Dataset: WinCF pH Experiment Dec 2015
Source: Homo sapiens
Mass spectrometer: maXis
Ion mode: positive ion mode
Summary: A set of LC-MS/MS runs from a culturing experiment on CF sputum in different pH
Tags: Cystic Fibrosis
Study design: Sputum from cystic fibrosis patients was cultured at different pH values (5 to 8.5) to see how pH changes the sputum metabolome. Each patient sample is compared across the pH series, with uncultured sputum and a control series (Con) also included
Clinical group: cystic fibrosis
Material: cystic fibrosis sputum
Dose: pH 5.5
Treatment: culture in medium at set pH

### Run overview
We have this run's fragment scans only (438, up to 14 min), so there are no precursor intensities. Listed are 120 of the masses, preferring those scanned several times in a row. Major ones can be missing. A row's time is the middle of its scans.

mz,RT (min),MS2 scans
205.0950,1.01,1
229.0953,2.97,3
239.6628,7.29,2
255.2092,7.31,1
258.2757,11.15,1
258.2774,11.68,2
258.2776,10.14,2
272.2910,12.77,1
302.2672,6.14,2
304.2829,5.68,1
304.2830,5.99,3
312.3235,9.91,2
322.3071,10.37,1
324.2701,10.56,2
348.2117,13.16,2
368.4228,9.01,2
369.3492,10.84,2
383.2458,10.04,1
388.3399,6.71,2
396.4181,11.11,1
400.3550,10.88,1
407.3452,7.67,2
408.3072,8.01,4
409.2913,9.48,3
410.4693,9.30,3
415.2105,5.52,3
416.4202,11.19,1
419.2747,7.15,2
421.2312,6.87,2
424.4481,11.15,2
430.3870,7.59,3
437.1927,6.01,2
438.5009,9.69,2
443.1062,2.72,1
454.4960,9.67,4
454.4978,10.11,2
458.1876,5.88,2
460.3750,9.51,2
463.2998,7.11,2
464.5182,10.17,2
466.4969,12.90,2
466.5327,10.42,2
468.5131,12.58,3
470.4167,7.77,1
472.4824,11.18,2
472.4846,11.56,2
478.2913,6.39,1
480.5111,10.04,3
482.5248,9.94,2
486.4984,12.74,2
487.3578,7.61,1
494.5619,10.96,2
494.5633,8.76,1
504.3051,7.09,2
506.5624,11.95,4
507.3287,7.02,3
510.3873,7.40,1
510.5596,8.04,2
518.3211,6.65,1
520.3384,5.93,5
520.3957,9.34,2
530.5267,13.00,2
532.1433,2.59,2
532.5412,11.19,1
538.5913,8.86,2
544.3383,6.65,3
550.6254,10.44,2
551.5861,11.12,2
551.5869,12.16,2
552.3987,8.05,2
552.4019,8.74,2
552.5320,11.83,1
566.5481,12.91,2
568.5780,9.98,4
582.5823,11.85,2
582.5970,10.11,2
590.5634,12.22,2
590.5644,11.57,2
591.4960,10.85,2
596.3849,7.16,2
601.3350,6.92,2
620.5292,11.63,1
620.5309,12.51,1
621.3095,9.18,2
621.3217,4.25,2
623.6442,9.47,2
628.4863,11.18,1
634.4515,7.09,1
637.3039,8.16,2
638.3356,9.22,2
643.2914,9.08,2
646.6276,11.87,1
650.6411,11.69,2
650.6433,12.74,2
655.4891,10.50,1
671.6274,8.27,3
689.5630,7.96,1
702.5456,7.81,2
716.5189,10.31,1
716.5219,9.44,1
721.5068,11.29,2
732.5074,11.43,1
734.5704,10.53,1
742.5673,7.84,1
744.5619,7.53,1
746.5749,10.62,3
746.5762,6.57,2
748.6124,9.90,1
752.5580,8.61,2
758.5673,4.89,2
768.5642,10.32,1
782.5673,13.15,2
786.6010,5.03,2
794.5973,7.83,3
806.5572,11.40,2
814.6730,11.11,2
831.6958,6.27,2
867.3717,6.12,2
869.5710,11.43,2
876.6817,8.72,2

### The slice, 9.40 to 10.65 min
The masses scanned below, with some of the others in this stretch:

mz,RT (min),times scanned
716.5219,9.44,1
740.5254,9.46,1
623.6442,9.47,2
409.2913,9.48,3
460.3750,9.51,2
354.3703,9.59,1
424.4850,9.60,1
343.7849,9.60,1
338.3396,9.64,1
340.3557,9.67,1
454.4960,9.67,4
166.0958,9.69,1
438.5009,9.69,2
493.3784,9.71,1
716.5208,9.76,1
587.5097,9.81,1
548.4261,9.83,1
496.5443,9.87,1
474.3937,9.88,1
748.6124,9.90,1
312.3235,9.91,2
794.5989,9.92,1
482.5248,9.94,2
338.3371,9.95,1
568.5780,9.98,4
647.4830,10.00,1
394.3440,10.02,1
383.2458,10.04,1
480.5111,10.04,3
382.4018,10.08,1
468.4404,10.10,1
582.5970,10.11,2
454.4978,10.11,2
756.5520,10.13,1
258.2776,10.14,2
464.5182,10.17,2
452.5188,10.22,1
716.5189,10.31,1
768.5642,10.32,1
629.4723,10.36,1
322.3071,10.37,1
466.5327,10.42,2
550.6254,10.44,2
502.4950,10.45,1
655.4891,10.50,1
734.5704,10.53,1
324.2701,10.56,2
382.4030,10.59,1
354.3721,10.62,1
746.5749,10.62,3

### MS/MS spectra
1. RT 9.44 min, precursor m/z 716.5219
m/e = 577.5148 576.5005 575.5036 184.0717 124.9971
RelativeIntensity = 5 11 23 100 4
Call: Best ion formula, uncertain: C39H75NO8P+. This scan alone may not settle the call.
Annotated peaks: 575.5036 C37H67O4+; 577.5148 C37H69O4+

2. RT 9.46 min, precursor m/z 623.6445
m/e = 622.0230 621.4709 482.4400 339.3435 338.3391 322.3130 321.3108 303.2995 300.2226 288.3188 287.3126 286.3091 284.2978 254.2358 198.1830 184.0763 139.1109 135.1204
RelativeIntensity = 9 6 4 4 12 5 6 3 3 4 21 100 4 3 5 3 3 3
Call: Formula candidates: C40H83N2O2+ 0.09.

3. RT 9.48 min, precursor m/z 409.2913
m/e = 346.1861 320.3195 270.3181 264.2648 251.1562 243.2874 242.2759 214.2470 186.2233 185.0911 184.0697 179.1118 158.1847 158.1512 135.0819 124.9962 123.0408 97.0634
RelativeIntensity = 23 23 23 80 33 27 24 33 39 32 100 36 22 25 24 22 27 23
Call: Unassigned.

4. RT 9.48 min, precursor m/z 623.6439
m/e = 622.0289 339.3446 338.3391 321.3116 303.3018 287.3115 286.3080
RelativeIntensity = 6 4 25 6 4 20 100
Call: Formula candidates: C40H83N2O2+ 0.27.

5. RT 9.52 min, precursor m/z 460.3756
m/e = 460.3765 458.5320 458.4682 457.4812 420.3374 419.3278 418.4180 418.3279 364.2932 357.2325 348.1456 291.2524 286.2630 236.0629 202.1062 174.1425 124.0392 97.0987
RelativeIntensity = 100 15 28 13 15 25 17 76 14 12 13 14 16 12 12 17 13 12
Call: Best ion formula, uncertain: C29H50NO3+. This scan alone may not settle the call.

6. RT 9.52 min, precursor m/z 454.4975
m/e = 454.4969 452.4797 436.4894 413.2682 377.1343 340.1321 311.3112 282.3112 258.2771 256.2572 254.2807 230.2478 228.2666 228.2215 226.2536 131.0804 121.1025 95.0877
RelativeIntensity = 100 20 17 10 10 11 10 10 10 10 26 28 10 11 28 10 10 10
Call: Best ion formula, uncertain: C30H64NO+. This scan alone may not settle the call.

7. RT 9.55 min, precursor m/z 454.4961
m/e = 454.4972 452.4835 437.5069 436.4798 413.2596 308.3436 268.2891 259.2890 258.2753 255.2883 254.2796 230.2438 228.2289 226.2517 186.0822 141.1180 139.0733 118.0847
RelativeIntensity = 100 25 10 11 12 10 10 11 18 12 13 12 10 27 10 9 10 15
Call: Best ion formula, uncertain: C30H64NO+.

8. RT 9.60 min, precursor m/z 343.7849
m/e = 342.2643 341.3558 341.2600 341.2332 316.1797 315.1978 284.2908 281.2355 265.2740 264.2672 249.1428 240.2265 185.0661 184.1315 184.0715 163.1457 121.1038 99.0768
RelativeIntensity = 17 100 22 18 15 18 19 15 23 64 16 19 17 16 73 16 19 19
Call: No annotation.

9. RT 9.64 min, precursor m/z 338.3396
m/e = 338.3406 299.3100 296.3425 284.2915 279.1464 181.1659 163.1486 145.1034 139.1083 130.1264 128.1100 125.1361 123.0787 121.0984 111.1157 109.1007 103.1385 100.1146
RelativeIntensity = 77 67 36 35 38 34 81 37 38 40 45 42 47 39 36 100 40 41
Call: Best ion formula, uncertain: C22H44NO+. Much of the strong signal is not assigned to this ion.

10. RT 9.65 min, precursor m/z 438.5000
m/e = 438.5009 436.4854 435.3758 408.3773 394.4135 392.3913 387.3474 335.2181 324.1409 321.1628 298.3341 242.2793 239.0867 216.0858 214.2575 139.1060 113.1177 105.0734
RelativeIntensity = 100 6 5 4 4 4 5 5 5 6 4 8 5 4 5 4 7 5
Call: Best ion formula, uncertain: C30H64N+.

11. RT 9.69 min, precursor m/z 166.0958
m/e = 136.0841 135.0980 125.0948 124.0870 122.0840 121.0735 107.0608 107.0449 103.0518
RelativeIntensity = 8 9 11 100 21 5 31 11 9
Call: Likely formula C8H11N3O ([M+H]+, ion C8H12N3O+).
Candidates for C8H11N3O [M+H]+, with the chance of each: N-(4,6-dimethylpyrimidin-2-yl)acetamide, CC(=O)Nc1nc(C)cc(C)n1 (18%); other (82%)
Annotated peaks: 107.0608 C6H7N2+ loss of C2H5NO; 122.0840 C7H10N2+•; 124.0870 C6H10N3+ loss of C2H2O

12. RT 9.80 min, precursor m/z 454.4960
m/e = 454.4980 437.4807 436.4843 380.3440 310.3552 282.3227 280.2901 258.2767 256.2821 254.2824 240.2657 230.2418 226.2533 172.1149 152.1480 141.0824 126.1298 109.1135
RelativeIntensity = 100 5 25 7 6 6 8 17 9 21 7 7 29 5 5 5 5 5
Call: Best ion formula, uncertain: C30H64NO+.

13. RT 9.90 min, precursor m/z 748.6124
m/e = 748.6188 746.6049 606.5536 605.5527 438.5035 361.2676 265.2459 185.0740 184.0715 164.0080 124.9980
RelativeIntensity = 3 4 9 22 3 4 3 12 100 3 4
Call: Likely formula C42H86NO7P ([M+H]+, ion C42H87NO7P+).

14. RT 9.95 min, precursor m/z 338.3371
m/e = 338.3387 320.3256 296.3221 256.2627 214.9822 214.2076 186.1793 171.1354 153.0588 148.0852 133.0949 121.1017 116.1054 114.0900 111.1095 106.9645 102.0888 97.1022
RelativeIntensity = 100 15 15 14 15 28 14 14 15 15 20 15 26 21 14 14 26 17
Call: Best ion formula, uncertain: C22H44NO+. This scan alone may not settle the call. Much of the strong signal is not assigned to this ion.

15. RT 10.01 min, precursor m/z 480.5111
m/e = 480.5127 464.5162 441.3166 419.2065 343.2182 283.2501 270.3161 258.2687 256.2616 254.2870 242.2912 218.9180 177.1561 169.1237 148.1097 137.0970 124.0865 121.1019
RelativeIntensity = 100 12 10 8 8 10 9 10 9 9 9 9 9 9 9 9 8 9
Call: Best ion formula, uncertain: C32H66NO+.

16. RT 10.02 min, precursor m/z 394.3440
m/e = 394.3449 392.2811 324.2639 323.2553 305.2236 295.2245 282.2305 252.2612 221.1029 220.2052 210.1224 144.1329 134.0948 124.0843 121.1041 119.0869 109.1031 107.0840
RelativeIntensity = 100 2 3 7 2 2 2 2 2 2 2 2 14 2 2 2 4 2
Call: [M+H]+ of C28H43N, probably DODPA, CC(C)(C)CC(C)(C)c1ccc(Nc2ccc(C(C)(C)CC(C)(C)C)cc2)cc1.

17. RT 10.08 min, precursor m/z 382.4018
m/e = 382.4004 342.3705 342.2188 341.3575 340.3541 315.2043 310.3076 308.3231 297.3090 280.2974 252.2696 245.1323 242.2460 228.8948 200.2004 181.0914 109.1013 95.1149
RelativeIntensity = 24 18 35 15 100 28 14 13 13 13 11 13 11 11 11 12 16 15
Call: Best ion formula, uncertain: C25H52NO+.

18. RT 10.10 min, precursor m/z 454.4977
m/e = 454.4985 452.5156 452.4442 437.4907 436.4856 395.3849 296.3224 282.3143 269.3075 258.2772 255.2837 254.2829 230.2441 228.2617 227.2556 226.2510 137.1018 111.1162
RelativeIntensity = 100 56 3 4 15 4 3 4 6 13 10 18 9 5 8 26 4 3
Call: Likely formula C30H63NO ([M+H]+, ion C30H64NO+).

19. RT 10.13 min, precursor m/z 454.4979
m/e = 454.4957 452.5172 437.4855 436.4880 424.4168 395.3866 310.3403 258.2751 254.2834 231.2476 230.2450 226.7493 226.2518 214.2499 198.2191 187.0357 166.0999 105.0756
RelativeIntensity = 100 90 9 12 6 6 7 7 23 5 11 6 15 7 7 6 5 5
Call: Ion formula C30H64NO+; adduct and structure open. This scan alone may not settle the call.

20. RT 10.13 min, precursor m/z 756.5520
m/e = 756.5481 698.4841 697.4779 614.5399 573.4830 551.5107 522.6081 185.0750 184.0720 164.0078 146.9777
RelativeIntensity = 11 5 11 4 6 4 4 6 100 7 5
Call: Likely the lipid PC 34:3 (C42H78NO8P, [M+H]+).
Annotated peaks: 573.4830 C37H65O4+; 697.4779 C39H70O8P+ loss of C3H9N; 756.5481 C42H79NO8P+ precursor

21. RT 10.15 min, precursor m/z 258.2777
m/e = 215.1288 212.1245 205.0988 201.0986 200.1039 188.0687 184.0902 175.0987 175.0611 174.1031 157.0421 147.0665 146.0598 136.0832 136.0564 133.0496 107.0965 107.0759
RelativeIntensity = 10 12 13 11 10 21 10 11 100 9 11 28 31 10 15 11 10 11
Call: Best ion formula, uncertain: C16H36NO+. May be an in-source fragment. Much of the strong signal is not assigned to this ion.

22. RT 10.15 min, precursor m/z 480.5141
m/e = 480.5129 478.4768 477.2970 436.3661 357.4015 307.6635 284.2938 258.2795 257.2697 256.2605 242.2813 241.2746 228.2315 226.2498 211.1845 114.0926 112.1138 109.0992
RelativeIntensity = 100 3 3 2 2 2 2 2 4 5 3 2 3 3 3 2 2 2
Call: Best ion formula, uncertain: C32H66NO+. This scan alone may not settle the call.

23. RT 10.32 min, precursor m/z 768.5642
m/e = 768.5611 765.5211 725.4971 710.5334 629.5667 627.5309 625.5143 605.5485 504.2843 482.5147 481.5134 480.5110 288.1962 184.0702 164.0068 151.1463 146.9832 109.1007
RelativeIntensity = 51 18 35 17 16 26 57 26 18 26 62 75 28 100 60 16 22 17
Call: Fragments with one fitting formula: 109.1007 C8H13+.

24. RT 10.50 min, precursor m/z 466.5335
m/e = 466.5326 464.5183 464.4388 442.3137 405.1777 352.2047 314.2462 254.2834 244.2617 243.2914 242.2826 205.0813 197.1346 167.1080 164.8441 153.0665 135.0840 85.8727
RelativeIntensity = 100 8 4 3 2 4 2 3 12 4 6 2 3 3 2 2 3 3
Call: Best ion formula, uncertain: C32H68N+. This scan alone may not settle the call.

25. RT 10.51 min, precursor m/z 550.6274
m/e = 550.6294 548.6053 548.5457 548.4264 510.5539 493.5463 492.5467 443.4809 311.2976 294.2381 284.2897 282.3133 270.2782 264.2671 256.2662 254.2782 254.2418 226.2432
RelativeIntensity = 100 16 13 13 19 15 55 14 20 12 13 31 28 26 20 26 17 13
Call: Best ion formula, uncertain: C38H80N+. Much of the strong signal is not assigned to this ion.

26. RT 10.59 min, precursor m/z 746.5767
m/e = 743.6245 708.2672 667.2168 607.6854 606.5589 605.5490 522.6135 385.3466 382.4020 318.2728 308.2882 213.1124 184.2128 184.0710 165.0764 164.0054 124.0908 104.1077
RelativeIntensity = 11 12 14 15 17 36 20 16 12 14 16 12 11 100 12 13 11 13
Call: Tentatively the lipid SM 35:3;O3 (C40H77N2O7P, [M+NH4]+).
Annotated peaks: 104.1077 C5H14NO+; 213.1124 C11H17O4+; 318.2728 C16H36N3O3+; 382.4020 C25H52NO+; 385.3466 C27H45O+

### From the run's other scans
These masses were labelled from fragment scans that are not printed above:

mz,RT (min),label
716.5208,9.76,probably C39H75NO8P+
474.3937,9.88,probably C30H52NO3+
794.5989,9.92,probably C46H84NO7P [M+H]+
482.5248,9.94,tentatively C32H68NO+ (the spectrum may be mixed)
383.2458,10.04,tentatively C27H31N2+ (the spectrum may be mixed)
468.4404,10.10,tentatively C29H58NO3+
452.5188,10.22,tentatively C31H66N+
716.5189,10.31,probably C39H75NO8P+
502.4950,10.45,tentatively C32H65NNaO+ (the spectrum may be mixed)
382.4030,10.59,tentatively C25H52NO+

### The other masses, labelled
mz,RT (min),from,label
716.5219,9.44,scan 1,tentatively C39H75NO8P+
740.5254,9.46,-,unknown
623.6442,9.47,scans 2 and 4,unknown
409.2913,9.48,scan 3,unknown
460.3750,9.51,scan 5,tentatively C29H50NO3+
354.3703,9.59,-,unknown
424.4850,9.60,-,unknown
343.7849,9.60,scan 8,unknown
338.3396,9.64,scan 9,tentatively C22H44NO+ (the spectrum may be mixed)
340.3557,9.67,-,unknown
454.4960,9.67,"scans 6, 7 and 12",tentatively C30H64NO+
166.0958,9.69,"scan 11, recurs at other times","probably C8H11N3O [M+H]+ (perhaps background, or a peak's tail)"
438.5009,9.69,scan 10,tentatively C30H64N+
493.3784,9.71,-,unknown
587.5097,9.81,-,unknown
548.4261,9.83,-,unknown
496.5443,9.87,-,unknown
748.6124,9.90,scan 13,probably C42H86NO7P [M+H]+
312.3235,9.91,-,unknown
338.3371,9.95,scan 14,tentatively C22H44NO+ (the spectrum may be mixed)
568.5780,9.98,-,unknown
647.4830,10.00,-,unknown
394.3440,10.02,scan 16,"likely DODPA, C28H43N [M+H]+, usually a lab contaminant"
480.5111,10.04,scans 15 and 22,tentatively C32H66NO+
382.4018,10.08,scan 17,tentatively C25H52NO+
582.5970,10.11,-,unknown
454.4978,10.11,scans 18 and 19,probably C30H63NO [M+H]+
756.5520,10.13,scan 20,"likely PC 34:3, C42H78NO8P [M+H]+"
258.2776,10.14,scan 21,tentatively C16H36NO+ (the spectrum may be mixed)
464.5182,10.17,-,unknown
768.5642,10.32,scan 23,unknown
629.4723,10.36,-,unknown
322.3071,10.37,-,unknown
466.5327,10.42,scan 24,tentatively C32H68N+
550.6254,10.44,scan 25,tentatively C38H80N+ (the spectrum may be mixed)
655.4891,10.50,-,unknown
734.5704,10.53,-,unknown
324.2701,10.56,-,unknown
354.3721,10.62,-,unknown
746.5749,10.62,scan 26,"tentatively SM 35:3;O3, C40H77N2O7P [M+NH4]+"